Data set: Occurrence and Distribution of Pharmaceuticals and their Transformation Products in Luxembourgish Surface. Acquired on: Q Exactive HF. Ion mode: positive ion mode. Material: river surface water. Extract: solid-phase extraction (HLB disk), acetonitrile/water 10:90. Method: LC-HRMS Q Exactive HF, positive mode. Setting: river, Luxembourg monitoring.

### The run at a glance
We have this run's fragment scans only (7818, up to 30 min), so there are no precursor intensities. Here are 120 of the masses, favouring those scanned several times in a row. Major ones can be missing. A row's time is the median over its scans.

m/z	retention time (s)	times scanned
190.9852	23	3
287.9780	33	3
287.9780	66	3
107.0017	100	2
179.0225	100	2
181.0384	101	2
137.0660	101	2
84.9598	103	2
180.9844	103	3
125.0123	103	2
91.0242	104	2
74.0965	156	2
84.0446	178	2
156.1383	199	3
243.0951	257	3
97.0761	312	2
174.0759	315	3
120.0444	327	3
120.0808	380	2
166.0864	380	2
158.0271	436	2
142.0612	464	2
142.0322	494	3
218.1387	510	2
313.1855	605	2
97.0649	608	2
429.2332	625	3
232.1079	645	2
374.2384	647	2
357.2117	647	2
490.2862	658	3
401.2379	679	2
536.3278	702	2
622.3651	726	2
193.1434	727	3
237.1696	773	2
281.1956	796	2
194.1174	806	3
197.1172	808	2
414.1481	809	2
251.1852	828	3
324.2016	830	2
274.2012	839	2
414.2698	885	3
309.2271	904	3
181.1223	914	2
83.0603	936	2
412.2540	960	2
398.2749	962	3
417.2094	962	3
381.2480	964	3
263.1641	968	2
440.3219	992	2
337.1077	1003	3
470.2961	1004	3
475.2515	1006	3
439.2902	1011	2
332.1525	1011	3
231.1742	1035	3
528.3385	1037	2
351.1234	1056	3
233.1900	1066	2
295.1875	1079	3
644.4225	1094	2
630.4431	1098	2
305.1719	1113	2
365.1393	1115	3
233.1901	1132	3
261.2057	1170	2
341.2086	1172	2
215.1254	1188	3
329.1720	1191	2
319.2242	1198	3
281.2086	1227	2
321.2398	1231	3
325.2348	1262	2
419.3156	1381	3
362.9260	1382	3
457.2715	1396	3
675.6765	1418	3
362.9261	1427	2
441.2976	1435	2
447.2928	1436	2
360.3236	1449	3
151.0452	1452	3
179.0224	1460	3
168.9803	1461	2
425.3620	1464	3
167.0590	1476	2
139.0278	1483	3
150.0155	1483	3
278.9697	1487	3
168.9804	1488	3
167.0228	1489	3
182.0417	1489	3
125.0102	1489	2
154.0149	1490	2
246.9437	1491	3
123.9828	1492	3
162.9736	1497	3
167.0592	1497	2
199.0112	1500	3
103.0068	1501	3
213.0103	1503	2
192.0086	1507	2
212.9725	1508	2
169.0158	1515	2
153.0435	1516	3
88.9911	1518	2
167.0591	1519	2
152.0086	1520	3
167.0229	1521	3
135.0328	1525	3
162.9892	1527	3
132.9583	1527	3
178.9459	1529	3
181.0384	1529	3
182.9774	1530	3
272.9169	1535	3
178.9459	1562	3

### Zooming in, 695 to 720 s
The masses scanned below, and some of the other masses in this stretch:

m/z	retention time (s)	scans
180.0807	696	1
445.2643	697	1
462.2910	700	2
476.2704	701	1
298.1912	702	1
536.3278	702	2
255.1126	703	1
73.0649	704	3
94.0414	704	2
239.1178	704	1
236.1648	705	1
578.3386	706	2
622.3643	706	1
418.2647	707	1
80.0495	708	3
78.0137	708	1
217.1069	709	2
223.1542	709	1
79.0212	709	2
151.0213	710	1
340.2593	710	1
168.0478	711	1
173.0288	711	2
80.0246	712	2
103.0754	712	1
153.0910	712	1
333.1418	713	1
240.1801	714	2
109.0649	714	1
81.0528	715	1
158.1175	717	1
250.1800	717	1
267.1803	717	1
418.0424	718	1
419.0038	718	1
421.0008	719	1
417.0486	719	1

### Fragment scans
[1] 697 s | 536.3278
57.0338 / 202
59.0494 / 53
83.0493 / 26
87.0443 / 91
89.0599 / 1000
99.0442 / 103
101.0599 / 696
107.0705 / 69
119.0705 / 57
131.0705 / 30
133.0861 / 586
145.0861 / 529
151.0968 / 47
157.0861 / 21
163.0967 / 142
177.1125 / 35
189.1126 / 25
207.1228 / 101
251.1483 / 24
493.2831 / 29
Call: C22H50NO13+; most likely C22H46O13 as [M+NH4]+. No structure assigned.
Peaks: 57.0338 C3H5O+ | 59.0494 C3H7O+ | 87.0443 C4H7O2+ | 89.0599 C4H9O2+ | 99.0442 C5H7O2+ | 101.0599 C5H9O2+ | 107.0705 C4H11O3+ | 119.0705 C5H11O3+ | 133.0861 C6H13O3+ | 145.0861 C7H13O3+ | 151.0968 C6H15O4+ | 163.0967 C7H15O4+ | 207.1228 C9H19O5+
Ranked candidates for C22H46O13 [M+NH4]+: OCCOCCOCCOCCOCC(O)COCC(O)COCCOCCOCCOCCO (in silico) (0.09) | OCCOCCOCCOCC(O)COCCOCCOCC(O)COCCOCCOCCO (in silico) (0.05) | OCCOCC(COCCO)(COCCO)COCC(COCCO)(COCCO)COCCO (0.03) | not listed (0.83)

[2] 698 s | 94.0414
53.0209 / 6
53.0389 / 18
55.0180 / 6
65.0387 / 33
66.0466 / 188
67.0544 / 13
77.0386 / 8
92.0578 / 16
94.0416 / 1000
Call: Mass differences fit CO to 66.0466. Fragments with one fitting formula: 65.0387 C5H5+, 53.0389 C4H5+. Formula: undetermined. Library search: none.

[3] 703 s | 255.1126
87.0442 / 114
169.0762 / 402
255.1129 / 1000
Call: Best ion formula, uncertain: C15H15N2O2+.
Peaks: 87.0442 C4H7O2+ | 169.0762 C11H9N2+ loss of C4H6O2 | 255.1129 C15H15N2O2+ (precursor)

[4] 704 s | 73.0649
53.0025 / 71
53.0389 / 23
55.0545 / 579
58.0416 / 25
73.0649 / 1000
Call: C4H9O+; most likely C4H8O as [M+H]+. No structure assigned. Class: Organooxygen compounds.
Peaks: 55.0545 C4H7+ loss of H2O | 73.0649 C4H9O+ (precursor)
Ranked candidates for C4H8O [M+H]+: Butanone, CCC(C)=O (0.47) | 2-methylpropanal, CC(C)C=O (0.11) | not listed (0.42)

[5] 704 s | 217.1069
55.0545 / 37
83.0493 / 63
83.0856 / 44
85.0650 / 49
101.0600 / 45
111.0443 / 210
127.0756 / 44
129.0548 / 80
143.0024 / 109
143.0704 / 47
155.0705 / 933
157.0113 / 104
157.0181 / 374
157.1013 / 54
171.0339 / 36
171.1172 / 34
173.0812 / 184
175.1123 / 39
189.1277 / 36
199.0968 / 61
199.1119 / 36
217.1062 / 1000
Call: C10H17O5+; most likely C10H16O5 as [M+H]+. No structure assigned. This scan alone may not settle the call.
Peaks: 83.0493 C5H7O+ | 83.0856 C6H11+ | 85.0650 C5H9O+ | 101.0600 C5H9O2+ | 111.0443 C6H7O2+ | 127.0756 C7H11O2+ loss of C3H6O3 | 129.0548 C6H9O3+ loss of C4H8O2 | 143.0704 C7H11O3+ loss of C3H6O2 | 155.0705 C8H11O3+ loss of C2H6O2 | 173.0812 C8H13O4+ loss of C2H4O | 199.0968 C10H15O4+ loss of H2O | 217.1062 C10H17O5+ (precursor)
Ranked candidates: Lactone G (AA-DEG), O=C1CCCCC(=O)OCCOCCO1 as [M+H]+ (0.17) | bis(2-hydroxyethyl) hexanedioate, O=C(CCCCC(=O)OCCO)OCCO as [M+H-H2O]+ (0.05) | not listed (0.78)

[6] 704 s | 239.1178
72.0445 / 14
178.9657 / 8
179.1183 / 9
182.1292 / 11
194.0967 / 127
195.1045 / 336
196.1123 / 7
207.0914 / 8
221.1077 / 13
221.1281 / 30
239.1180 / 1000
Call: The ion is C15H15N2O+.
Peaks: 72.0445 C3H6NO+ | 194.0967 C14H12N+ loss of CH3NO | 195.1045 C14H13N+• | 239.1180 C15H15N2O+ (precursor)

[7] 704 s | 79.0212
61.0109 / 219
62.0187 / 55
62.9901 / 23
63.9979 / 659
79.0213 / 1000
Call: Best structure, with high confidence: Dimethyl sulfoxide, C[S+](C)[O-] (C2H6OS, [M+H]+).
Peaks: 61.0109 C2H5S+ loss of H2O | 79.0213 C2H7OS+ (precursor)
Ranked candidates for C2H6OS [M+H]+: Dimethyl sulfoxide, C[S+](C)[O-] (0.90) | not listed (0.10)

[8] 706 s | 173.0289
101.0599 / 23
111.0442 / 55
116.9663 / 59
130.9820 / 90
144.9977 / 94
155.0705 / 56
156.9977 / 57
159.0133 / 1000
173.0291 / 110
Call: Fragments with one fitting formula: 111.0442 C6H7O2+. Formula: undetermined. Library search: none.

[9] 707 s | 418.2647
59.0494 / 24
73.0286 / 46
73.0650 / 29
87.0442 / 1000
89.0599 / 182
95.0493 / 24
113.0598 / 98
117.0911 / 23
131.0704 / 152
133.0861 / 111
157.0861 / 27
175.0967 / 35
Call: [M+NH4]+ of C17H36O10; a weak lead is COC(O)COCCOCCOCCOCCOCCOCCOCCO or something close to it.
Peaks: 73.0286 C3H5O2+ | 87.0442 C4H7O2+ | 89.0599 C4H9O2+ | 113.0598 C6H9O2+ | 131.0704 C6H11O3+ | 133.0861 C6H13O3+
Ranked candidates for C17H36O10 [M+NH4]+: COC(O)COCCOCCOCCOCCOCCOCCOCCO (0.17) | not listed (0.83)

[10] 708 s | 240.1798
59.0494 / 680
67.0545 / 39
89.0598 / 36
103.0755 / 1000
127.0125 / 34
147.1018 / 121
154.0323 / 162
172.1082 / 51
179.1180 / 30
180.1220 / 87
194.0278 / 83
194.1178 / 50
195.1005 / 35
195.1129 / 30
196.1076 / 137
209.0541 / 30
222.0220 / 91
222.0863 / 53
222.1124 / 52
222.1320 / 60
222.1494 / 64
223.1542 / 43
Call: Tentatively Tetraglyme, COCCOCCOCCOCCOC (C10H22O5, [M+NH4]+). This scan alone may not settle the call.
Peaks: 59.0494 C3H7O+ | 103.0755 C5H11O2+ | 147.1018 C7H15O3+ | 223.1542 C10H23O5+ loss of NH3
Ranked candidates for C10H22O5 [M+NH4]+: Tetraglyme, COCCOCCOCCOCCOC (0.53) | not listed (0.47)

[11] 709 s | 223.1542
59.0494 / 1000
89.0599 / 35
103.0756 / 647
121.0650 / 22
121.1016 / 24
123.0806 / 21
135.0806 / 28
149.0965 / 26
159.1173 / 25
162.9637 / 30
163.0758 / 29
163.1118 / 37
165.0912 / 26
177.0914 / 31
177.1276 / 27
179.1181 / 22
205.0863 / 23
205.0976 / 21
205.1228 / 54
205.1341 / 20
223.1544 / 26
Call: Appears at about the same time as scan 10, and the two masses fit one molecule, C10H22O5, as [M+NH4]+ there and [M+H]+ here. Tentatively Tetraglyme, COCCOCCOCCOCCOC (C10H22O5, [M+H]+).
Peaks: 59.0494 C3H7O+ | 103.0756 C5H11O2+ | 223.1544 C10H23O5+ (precursor)
Ranked candidates for C10H22O5 [M+H]+: Tetraglyme, COCCOCCOCCOCCOC (0.64) | not listed (0.36)

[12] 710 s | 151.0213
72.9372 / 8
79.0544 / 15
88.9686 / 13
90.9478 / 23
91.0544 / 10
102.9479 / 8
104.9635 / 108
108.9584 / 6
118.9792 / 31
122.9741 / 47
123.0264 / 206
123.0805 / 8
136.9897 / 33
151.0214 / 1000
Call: Mass differences fit CO to 123.0264. Fragments with one fitting formula: 79.0544 C6H7+. Formula: undetermined. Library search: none.

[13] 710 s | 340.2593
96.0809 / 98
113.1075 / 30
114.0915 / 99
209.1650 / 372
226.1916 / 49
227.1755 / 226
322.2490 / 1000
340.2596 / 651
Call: [M+H]+ of C18H33N3O3, probably O=C1CCCCCNC(=O)CCCCCNC(=O)CCCCCN1. Class: Lactams.
Peaks: 96.0809 C6H10N+ | 114.0915 C6H12NO+ | 209.1650 C12H21N2O+ | 226.1916 C12H24N3O+ | 227.1755 C12H23N2O2+ | 322.2490 C18H32N3O2+ loss of H2O | 340.2596 C18H34N3O3+ (precursor)
Ranked candidates for C18H33N3O3 [M+H]+: O=C1CCCCCNC(=O)CCCCCNC(=O)CCCCCN1 (0.74) | not listed (0.26)

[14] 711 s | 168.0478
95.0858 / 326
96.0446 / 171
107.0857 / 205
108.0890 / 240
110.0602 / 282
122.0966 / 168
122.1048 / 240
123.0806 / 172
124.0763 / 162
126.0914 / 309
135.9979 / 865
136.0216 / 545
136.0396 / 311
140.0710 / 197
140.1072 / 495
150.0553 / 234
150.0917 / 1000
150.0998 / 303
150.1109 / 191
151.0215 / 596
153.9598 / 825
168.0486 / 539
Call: Best ion formula, uncertain: C8H10NOS+.

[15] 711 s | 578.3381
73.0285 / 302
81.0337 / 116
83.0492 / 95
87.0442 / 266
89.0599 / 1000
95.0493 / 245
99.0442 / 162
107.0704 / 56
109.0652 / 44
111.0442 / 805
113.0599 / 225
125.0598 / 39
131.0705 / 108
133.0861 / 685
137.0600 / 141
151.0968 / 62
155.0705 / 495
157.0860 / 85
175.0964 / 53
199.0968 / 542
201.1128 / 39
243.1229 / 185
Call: C24H52NO14+; most likely C24H48O14 as [M+NH4]+. No structure assigned.
Peaks: 73.0285 C3H5O2+ | 81.0337 C5H5O+ | 83.0492 C5H7O+ | 87.0442 C4H7O2+ | 89.0599 C4H9O2+ | 95.0493 C6H7O+ | 99.0442 C5H7O2+ | 107.0704 C4H11O3+ | 109.0652 C7H9O+ | 111.0442 C6H7O2+ | 113.0599 C6H9O2+ | 131.0705 C6H11O3+ | 133.0861 C6H13O3+ | 137.0600 C8H9O2+ | 151.0968 C6H15O4+ | 155.0705 C8H11O3+ | 157.0860 C8H13O3+ | 175.0964 C8H15O4+ | 199.0968 C10H15O4+ | 243.1229 C12H19O5+

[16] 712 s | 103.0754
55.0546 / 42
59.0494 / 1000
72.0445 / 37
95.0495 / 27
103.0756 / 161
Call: The ion is C5H11O2+. Possibly formed in the source.
Peaks: 55.0546 C4H7+ loss of CH4O2 | 59.0494 C3H7O+ loss of C2H4O | 103.0756 C5H11O2+ (precursor)

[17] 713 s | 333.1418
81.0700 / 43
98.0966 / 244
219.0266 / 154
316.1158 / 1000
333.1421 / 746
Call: Tentatively Flecainide meta-O-dealkylated, O=C(NCC1CCCCN1)c1cc(O)ccc1OCC(F)(F)F (C15H19F3N2O3, [M+H]+).
Peaks: 81.0700 C6H9+ | 98.0966 C6H12N+ | 219.0266 C9H6F3O3+ | 316.1158 C15H17F3NO3+ loss of NH3 | 333.1421 C15H20F3N2O3+ (precursor)
Ranked candidates for C15H19F3N2O3 [M+H]+: Flecainide meta-O-dealkylated, O=C(NCC1CCCCN1)c1cc(O)ccc1OCC(F)(F)F (0.69) | not listed (0.31)

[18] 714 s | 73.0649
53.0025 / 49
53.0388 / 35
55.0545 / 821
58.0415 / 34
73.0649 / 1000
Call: C4H9O+; most likely C4H8O as [M+H]+. No structure assigned.
Peaks: 55.0545 C4H7+ loss of H2O | 73.0649 C4H9O+ (precursor)
Ranked candidates for C4H8O [M+H]+: Butanone, CCC(C)=O (0.47) | 2-methylpropanal, CC(C)C=O (0.11) | not listed (0.42)

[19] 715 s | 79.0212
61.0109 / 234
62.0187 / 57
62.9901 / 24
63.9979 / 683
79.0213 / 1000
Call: Best structure, with high confidence: Dimethyl sulfoxide, C[S+](C)[O-] (C2H6OS, [M+H]+).
Peaks: 61.0109 C2H5S+ loss of H2O | 79.0213 C2H7OS+ (precursor)
Ranked candidates for C2H6OS [M+H]+: Dimethyl sulfoxide, C[S+](C)[O-] (0.90) | not listed (0.10)

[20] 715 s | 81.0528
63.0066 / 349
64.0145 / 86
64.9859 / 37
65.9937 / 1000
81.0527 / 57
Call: Best ion formula, uncertain: C5H6N+. What was isolated is the M+1 isotope of that ion.

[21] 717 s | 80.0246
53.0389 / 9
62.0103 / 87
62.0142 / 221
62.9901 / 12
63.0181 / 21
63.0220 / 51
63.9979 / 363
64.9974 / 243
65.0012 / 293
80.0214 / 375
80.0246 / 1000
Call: The ion is C2H7OS+. What was isolated is the M+1 isotope of that ion.

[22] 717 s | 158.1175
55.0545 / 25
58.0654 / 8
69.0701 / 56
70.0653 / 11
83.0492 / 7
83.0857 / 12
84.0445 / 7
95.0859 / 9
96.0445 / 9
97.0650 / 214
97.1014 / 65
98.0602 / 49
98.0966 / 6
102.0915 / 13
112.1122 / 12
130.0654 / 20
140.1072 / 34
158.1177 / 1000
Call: The ion is C8H16NO2+.
Peaks: 55.0545 C4H7+ | 69.0701 C5H9+ loss of C3H7NO2 | 70.0653 C4H8N+ loss of C4H8O2 | 83.0857 C6H11+ loss of C2H5NO2 | 95.0859 C7H11+ loss of CH5NO2 | 97.0650 C6H9O+ loss of C2H7NO | 97.1014 C7H13+ loss of CH3NO2 | 98.0602 C5H8NO+ loss of C3H8O | 102.0915 C5H12NO+ loss of C3H4O | 112.1122 C7H14N+ loss of CH2O2 | 140.1072 C8H14NO+ loss of H2O | 158.1177 C8H16NO2+ (precursor)

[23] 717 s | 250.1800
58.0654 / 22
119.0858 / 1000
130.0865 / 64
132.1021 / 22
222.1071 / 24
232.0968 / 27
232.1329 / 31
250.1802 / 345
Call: The ion is C15H24NO2+.
Peaks: 119.0858 C9H11+ | 130.0865 C6H12NO2+ | 250.1802 C15H24NO2+ (precursor)

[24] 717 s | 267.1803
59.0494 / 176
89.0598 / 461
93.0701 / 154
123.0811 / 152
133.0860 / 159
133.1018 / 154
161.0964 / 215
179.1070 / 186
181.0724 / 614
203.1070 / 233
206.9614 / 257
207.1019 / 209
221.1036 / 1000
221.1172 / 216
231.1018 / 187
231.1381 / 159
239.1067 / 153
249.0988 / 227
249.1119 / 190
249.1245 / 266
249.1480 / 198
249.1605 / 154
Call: Best ion formula, uncertain: C12H27O6+. This scan alone may not settle the call.

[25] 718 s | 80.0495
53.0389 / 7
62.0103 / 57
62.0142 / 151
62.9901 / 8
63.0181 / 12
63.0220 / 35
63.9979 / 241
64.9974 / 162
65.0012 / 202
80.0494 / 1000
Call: Best ion formula, uncertain: C5H6N+.

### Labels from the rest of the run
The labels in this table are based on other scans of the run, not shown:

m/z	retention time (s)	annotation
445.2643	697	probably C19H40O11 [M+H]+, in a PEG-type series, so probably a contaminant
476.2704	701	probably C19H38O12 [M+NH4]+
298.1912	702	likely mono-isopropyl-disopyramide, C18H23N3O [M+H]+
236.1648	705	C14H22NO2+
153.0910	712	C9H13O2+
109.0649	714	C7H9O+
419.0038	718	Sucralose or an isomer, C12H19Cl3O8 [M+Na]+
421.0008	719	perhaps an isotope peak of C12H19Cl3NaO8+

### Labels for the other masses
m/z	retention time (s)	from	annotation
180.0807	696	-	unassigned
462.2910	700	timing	probably [M+NH4]+ of the molecule that gives 445.2643 (C19H40O11), in a PEG-type series, so probably a contaminant
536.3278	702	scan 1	probably C22H46O13 [M+NH4]+
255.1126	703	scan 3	tentatively C15H15N2O2+
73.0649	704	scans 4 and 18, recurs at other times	probably C4H8O [M+H]+ (perhaps background, or a peak's tail)
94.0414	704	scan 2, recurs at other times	unassigned (perhaps background, or a peak's tail)
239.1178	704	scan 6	C15H15N2O+
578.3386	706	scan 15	probably C24H48O14 [M+NH4]+
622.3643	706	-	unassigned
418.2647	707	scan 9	tentatively COC(O)COCCOCCOCCOCCOCCOCCOCCO or an isomer, C17H36O10 [M+NH4]+, usually a lab contaminant
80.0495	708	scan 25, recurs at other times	tentatively C5H6N+ (perhaps background, or a peak's tail)
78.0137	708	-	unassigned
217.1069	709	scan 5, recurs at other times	probably C10H16O5 [M+H]+ (perhaps background, or a peak's tail)
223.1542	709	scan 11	tentatively Tetraglyme, C10H22O5 [M+H]+, usually a lab contaminant
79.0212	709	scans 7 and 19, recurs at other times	Dimethyl sulfoxide, C2H6OS [M+H]+, usually a lab contaminant (perhaps background, or a peak's tail)
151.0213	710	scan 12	unassigned
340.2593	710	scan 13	likely O=C1CCCCCNC(=O)CCCCCNC(=O)CCCCCN1, C18H33N3O3 [M+H]+, usually a lab contaminant
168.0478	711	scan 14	tentatively C8H10NOS+
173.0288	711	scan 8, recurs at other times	unassigned (perhaps background, or a peak's tail)
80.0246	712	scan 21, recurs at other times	perhaps an isotope peak of C2H7OS+ (perhaps background, or a peak's tail)
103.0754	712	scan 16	C5H11O2+
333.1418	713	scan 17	tentatively Flecainide meta-O-dealkylated, C15H19F3N2O3 [M+H]+
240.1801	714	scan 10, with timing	probably [M+NH4]+ of the molecule that gives 223.1542 (tentatively Tetraglyme), usually a lab contaminant
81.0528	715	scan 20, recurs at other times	perhaps an isotope peak of C5H6N+ (perhaps background, or a peak's tail)
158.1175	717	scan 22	C8H16NO2+
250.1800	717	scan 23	C15H24NO2+
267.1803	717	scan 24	tentatively C12H27O6+
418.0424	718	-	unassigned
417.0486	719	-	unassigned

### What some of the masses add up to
- At 697 s, 2 masses probably come from one molecule, C19H40O11, in a PEG-type series, so probably a contaminant: 445.2643 [M+H]+ and 462.2910 [M+NH4]+.
- At 709 s, 2 masses probably come from one molecule, tentatively Tetraglyme (C10H22O5), usually a lab contaminant: 223.1542 [M+H]+ and 240.1801 [M+NH4]+.